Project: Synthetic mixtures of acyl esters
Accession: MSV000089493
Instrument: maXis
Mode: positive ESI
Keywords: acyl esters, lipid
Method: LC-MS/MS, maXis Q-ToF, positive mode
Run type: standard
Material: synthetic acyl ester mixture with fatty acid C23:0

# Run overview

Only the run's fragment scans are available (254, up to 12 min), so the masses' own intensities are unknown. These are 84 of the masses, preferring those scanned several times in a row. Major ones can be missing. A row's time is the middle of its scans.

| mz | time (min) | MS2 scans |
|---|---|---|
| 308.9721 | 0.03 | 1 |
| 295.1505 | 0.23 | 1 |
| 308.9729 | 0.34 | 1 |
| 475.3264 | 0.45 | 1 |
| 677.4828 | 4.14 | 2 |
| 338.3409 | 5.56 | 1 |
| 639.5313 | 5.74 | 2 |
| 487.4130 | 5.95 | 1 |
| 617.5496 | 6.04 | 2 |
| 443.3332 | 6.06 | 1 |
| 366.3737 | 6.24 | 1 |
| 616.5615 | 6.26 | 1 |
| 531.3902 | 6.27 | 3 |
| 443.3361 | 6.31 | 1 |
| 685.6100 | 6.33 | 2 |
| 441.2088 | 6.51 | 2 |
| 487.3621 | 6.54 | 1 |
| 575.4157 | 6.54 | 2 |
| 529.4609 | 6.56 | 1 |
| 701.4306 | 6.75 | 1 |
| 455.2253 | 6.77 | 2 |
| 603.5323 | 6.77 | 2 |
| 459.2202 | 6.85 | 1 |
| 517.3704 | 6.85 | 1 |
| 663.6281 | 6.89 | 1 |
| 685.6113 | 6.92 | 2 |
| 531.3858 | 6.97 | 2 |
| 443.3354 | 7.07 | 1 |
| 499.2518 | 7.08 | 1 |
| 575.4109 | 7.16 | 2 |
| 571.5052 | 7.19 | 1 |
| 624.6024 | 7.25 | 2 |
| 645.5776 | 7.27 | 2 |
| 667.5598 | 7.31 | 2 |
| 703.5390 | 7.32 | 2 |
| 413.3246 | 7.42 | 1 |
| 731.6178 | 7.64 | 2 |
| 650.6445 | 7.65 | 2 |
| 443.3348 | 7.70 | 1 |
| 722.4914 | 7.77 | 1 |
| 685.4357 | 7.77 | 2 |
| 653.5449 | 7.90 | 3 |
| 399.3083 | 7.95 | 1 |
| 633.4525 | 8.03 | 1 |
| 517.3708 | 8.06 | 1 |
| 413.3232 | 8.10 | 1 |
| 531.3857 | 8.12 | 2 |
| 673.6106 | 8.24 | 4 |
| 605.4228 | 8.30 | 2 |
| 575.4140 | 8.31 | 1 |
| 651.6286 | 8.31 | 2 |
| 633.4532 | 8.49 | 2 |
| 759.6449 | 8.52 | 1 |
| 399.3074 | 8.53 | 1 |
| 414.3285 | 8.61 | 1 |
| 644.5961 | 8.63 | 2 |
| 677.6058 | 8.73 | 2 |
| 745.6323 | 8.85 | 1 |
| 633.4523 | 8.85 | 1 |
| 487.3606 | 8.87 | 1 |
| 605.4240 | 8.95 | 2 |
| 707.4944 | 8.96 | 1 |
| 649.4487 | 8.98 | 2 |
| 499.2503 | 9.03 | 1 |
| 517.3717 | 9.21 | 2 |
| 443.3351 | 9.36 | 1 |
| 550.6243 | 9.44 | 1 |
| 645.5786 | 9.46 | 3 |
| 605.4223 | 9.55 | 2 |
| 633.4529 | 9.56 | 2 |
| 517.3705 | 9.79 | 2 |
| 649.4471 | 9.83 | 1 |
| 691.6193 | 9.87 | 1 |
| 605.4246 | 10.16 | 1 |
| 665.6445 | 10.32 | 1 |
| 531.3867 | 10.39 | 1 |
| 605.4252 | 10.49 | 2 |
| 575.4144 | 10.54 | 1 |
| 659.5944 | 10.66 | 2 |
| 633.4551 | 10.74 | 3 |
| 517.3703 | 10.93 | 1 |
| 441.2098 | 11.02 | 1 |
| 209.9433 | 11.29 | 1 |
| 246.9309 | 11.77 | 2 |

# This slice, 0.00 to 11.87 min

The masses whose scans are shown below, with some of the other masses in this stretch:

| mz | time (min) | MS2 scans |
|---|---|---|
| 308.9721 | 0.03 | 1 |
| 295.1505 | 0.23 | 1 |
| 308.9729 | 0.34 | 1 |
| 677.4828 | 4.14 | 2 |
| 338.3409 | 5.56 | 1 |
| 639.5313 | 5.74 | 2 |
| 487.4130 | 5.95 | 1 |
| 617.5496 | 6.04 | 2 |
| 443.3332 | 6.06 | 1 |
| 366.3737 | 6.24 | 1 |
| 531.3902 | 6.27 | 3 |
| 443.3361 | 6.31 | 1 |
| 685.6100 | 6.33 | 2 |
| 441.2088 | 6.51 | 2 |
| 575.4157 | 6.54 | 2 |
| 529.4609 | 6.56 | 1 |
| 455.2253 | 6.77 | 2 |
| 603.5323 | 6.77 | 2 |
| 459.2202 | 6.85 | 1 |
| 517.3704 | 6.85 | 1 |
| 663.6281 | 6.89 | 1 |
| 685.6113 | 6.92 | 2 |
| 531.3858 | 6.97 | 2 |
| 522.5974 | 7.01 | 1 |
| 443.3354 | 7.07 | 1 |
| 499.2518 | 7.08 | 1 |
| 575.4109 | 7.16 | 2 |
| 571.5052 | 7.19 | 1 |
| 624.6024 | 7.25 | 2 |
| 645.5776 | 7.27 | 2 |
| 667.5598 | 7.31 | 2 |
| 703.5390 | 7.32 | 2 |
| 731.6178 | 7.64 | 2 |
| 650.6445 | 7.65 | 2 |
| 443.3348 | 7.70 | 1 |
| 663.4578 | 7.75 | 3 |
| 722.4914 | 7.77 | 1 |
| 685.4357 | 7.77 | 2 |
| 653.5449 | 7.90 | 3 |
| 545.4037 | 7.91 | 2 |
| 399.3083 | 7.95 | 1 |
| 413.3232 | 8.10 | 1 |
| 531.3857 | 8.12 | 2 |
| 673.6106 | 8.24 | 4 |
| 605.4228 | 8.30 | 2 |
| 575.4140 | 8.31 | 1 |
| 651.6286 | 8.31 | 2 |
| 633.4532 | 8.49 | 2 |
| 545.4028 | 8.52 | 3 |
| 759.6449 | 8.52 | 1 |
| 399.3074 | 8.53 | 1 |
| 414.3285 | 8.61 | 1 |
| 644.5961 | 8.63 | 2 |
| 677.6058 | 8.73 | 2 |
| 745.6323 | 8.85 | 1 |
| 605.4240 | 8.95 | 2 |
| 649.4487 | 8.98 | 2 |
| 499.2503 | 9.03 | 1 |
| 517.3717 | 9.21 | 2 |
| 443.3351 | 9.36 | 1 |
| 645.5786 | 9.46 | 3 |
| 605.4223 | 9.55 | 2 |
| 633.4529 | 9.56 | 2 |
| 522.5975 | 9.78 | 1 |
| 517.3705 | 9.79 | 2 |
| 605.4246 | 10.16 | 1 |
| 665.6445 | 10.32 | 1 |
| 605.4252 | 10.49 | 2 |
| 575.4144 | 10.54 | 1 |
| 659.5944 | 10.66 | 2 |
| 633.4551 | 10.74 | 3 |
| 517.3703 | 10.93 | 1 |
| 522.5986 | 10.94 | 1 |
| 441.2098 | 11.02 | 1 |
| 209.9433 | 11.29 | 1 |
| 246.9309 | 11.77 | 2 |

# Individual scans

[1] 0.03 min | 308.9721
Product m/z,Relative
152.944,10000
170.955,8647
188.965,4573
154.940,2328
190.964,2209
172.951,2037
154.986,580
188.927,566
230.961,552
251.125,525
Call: Reads as inorganic or metal-containing ion.

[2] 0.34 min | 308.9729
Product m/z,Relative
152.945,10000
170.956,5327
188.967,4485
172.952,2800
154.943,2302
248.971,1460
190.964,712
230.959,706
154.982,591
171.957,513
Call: Reads as inorganic or metal-containing ion.

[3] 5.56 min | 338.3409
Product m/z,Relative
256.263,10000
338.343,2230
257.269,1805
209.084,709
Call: [M+H]+ of C22H43NO; a weak lead is N-cyclohexylhexadecanamide, CCCCCCCCCCCCCCCC(=O)NC1CCCCC1 or something close to it.
Annotated peaks:
338.343 = C22H44NO+ (precursor)
256.263 = C16H34NO+

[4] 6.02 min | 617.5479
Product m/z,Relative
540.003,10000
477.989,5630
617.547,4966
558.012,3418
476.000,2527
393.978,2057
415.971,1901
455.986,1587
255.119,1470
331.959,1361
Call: Composition C38H74NaO4+; not identified further. Another ion of the same compound would help confirm this. Some main peaks are unassigned, so the spectrum may be mixed.

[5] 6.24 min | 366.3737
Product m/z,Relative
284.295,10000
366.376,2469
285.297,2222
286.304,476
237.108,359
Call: Tentative composition C24H48NO+. This scan alone may not settle the call.
Annotated peaks:
366.376 = C24H48NO+ (precursor)
284.295 = C18H38NO+
Possible structures for C24H47NO [M+H]+ (probability):
N-cyclohexyloctadecanamide, CCCCCCCCCCCCCCCCCC(=O)NC1CCCCC1: 0.19
N-(3-ethylcyclobutyl)octadecanamide, CCCCCCCCCCCCCCCCCC(=O)NC1CC(CC)C1: 0.03
something else: 0.78

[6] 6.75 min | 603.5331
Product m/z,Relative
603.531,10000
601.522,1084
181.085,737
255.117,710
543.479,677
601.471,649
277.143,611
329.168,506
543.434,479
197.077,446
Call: Reads as inorganic or metal-containing ion. This scan alone may not settle the call.

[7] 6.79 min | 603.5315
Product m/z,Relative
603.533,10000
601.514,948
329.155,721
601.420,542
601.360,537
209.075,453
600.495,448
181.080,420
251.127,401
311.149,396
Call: Reads as inorganic or metal-containing ion. This scan alone may not settle the call.

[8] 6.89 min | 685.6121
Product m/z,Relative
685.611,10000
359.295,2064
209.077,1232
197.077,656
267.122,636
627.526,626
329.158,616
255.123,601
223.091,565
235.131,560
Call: Tentative composition C43H82NaO4+. Another ion of the same compound would help confirm this.

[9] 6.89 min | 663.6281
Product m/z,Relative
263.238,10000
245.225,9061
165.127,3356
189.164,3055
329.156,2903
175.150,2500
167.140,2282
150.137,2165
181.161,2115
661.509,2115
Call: Tentative composition C43H83O4+.

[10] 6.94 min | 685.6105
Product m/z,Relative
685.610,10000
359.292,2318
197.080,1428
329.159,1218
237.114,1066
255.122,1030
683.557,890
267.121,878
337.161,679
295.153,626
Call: Tentative composition C43H82NaO4+. Another ion of the same compound would help confirm this.

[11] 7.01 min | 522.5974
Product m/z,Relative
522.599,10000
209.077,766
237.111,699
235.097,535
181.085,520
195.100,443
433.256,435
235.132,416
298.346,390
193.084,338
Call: Tentative composition C36H76N+.

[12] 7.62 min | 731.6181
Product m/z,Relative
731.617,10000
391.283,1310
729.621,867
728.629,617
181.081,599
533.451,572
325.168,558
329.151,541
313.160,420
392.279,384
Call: Tentative composition C44H84NaO6+. This scan alone may not settle the call.

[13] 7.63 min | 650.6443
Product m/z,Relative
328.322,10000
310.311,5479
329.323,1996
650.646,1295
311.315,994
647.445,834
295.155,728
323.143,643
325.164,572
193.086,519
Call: Composition C42H84NO3+; not identified further.
Annotated peaks:
650.646 = C42H84NO3+ (precursor)
328.322 = C20H42NO2+
310.311 = C20H40NO+
Possible structures for C42H83NO3 [M+H]+ (probability):
2-(octadecanoylamino)ethyl docosanoate, CCCCCCCCCCCCCCCCCCCCCC(=O)OCCNC(=O)CCCCCCCCCCCCCCCCC: 0.13
something else: 0.87

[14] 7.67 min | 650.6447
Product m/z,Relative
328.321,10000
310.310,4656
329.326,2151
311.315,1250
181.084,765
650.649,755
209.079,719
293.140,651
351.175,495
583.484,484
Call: Composition C42H84NO3+; not identified further.
Annotated peaks:
650.649 = C42H84NO3+ (precursor)
328.321 = C20H42NO2+
310.310 = C20H40NO+
Possible structures for C42H83NO3 [M+H]+ (probability):
2-(octadecanoylamino)ethyl docosanoate, CCCCCCCCCCCCCCCCCCCCCC(=O)OCCNC(=O)CCCCCCCCCCCCCCCCC: 0.13
something else: 0.87

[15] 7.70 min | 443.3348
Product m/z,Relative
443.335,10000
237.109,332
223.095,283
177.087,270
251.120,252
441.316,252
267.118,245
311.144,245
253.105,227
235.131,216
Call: Reads as siloxane background ion. This scan alone may not settle the call.

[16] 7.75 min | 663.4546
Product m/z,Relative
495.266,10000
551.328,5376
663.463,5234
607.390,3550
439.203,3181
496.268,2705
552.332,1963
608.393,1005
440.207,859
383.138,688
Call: Tris(2,4-di-tert-butylphenyl)phosphate, C42H63O4P, [M+H]+, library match (level 2). SMILES CC(C)(C)c1ccc(OP(=O)(Oc2ccc(C(C)(C)C)cc2C(C)(C)C)Oc2ccc(C(C)(C)C)cc2C(C)(C)C)c(C(C)(C)C)c1. Class: Organic acids and derivatives > Organic phosphoric acids and derivatives.
Annotated peaks:
607.390 = C38H56O4P+
551.328 = C34H48O4P+
495.266 = C30H40O4P+
439.203 = C26H32O4P+
383.138 = C22H24O4P+

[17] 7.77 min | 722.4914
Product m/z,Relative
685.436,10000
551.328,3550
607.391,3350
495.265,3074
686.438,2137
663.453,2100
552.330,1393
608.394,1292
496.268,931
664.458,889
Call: No confident match or formula.

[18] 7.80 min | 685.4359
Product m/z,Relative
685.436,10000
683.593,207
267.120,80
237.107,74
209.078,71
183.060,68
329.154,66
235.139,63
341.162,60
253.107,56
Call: Composition C42H63NaO4P+; not identified further. Another ion of the same compound would help confirm this.

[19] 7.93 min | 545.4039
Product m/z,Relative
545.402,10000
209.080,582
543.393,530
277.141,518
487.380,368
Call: Tentative composition C30H57O8+.

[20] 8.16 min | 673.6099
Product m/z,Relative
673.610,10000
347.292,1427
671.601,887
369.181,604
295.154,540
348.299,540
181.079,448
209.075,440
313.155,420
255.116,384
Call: Tentative composition C42H82NaO4+. Another ion of the same compound would help confirm this.

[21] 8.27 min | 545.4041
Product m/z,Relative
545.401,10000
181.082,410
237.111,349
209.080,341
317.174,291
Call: Tentative composition C30H57O8+.

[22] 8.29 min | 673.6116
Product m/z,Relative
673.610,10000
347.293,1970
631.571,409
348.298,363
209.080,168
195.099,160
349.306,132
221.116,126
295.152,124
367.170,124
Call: [M+Na]+ of C42H82O4; a weak lead is 2-docosanoyloxyicosanoic acid, CCCCCCCCCCCCCCCCCCCCCC(=O)OC(CCCCCCCCCCCCCCCCCC)C(=O)O or something close to it. Likely class: Fatty Acyls. Another ion of the same compound would help confirm this.
Annotated peaks:
673.610 = C42H82NaO4+ (precursor)
349.306 = C21H42NaO2+
195.099 = C9H16NaO3+

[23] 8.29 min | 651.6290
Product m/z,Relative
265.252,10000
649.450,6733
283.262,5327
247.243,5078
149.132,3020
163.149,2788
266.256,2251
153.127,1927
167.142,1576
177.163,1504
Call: Elutes with scan 22, and the two masses fit one molecule, C42H82O4, as [M+Na]+ there and [M+H]+ here. So this ion is probably C42H83O4+.
Annotated peaks:
283.262 = C18H35O2+
265.252 = C18H33O+
247.243 = C18H31+
177.163 = C13H21+
167.142 = C11H19O+
163.149 = C12H19+
153.127 = C10H17O+
149.132 = C11H17+

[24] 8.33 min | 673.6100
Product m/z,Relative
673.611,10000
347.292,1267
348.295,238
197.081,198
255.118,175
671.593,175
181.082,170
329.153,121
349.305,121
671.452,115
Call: [M+Na]+ of C42H82O4; a weak lead is 2-docosanoyloxyicosanoic acid, CCCCCCCCCCCCCCCCCCCCCC(=O)OC(CCCCCCCCCCCCCCCCCC)C(=O)O or something close to it. Likely class: Fatty Acyls. Another ion of the same compound would help confirm this.

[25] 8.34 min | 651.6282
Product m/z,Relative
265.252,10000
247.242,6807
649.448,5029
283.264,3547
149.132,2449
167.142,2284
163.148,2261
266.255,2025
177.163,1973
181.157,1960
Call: Elutes with scan 22, and together they fit one molecule, C42H82O4, as [M+Na]+ there and [M+H]+ here. That would make the ion C42H83O4+.
Annotated peaks:
265.252 = C18H33O+
247.242 = C18H31+
177.163 = C13H21+
167.142 = C11H19O+
163.148 = C12H19+
149.132 = C11H17+

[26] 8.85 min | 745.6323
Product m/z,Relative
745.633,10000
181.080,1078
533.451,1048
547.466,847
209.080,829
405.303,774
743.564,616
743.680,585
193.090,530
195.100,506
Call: Tentative composition C45H86NaO6+.

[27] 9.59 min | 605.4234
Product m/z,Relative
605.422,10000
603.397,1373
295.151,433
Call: Tentative composition C35H58N4NaOS+. This scan alone may not settle the call.

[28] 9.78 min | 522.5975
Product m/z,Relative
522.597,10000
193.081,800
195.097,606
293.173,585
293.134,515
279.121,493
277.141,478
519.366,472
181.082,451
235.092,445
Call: Tentative composition C36H76N+.

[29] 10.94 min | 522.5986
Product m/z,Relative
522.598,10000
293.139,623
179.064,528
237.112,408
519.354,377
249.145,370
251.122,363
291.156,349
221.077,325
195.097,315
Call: Composition C36H76N+; not identified further. This scan alone may not settle the call.

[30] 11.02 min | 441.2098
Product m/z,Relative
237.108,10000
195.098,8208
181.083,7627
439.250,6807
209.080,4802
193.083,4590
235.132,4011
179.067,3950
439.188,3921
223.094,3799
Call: Unassigned.

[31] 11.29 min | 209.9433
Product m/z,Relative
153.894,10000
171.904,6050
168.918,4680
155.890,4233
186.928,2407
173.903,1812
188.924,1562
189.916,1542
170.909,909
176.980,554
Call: Reads as inorganic or metal-containing ion.

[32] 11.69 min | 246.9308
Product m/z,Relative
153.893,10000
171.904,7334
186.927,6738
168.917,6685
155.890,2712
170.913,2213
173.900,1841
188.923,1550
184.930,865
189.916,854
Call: Reads as inorganic or metal-containing ion.

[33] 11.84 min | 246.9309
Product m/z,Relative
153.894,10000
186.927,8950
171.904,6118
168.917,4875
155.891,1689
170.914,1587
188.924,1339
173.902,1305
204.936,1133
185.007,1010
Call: Reads as inorganic or metal-containing ion.

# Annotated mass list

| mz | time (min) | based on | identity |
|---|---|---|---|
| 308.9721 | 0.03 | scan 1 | probably an inorganic or metal-containing ion |
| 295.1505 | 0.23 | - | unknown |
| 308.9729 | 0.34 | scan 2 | probably an inorganic or metal-containing ion |
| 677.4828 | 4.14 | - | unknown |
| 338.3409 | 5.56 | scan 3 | tentatively N-cyclohexylhexadecanamide or an isomer, C22H43NO [M+H]+, usually a lab contaminant |
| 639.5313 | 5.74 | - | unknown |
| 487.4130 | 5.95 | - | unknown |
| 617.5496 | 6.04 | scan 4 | probably C38H74NaO4+ (the spectrum may be mixed) |
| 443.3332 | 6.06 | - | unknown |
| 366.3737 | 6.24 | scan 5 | tentatively C24H48NO+ |
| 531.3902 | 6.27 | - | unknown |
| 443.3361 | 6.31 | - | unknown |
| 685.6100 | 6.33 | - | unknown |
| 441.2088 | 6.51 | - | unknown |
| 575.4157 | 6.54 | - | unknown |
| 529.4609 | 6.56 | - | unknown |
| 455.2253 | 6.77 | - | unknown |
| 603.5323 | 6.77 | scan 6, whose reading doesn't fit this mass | unknown |
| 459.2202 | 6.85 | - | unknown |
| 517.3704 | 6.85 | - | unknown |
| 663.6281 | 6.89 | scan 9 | tentatively C43H83O4+ |
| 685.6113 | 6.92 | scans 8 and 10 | tentatively C43H82NaO4+ |
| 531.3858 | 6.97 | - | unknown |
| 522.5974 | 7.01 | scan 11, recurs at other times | tentatively C36H76N+ (perhaps background, or a peak's tail) |
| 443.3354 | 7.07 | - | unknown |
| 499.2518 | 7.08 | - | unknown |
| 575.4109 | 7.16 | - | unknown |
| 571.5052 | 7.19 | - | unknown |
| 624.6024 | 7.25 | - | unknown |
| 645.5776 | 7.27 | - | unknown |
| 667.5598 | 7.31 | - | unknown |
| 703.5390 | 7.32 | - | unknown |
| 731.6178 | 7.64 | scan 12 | tentatively C44H84NaO6+ |
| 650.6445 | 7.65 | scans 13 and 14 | C42H84NO3+ |
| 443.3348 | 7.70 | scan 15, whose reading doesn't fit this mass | unknown |
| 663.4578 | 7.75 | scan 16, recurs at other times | putatively Tris(2,4-di-tert-butylphenyl)phosphate, C42H63O4P [M+H]+, usually a lab contaminant (perhaps background, or a peak's tail) |
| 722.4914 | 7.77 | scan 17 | unknown |
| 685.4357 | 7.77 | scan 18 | probably C42H63NaO4P+ |
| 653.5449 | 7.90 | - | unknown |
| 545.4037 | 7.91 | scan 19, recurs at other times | tentatively C30H57O8+ (perhaps background, or a peak's tail) |
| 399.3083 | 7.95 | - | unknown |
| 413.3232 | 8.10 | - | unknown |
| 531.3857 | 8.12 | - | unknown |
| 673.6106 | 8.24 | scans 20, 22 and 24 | tentatively 2-docosanoyloxyicosanoic acid or an isomer, C42H82O4 [M+Na]+ |
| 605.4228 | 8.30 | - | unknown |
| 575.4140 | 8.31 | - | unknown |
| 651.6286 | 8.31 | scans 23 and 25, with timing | probably [M+H]+ of the molecule that gives 673.6106 (tentatively 2-docosanoyloxyicosanoic acid or an isomer) |
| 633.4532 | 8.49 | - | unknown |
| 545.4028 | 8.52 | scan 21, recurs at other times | tentatively C30H57O8+ (perhaps background, or a peak's tail) |
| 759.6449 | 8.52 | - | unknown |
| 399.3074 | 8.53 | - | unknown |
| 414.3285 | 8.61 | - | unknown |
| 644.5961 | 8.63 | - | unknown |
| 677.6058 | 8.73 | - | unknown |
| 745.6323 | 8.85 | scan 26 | tentatively C45H86NaO6+ |
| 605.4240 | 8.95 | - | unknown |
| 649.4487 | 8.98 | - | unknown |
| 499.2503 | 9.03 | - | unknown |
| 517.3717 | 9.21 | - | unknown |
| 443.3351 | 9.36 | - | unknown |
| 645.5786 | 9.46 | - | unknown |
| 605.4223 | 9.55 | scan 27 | tentatively C35H58N4NaOS+ |
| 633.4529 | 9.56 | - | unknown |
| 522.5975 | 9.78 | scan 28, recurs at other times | tentatively C36H76N+ (perhaps background, or a peak's tail) |
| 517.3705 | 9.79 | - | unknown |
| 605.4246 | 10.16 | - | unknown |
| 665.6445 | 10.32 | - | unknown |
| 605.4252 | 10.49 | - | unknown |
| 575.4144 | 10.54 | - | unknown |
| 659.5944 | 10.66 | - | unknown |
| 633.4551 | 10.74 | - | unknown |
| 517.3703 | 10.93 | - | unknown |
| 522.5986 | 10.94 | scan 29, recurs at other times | probably C36H76N+ (perhaps background, or a peak's tail) |
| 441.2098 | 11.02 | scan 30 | unknown |
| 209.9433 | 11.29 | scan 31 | probably an inorganic or metal-containing ion |
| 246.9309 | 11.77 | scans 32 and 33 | probably an inorganic or metal-containing ion |

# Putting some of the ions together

- At 8.24 min, 2 masses probably come from one molecule, tentatively 2-docosanoyloxyicosanoic acid or an isomer (C42H82O4): 673.6106 [M+Na]+ and 651.6286 [M+H]+.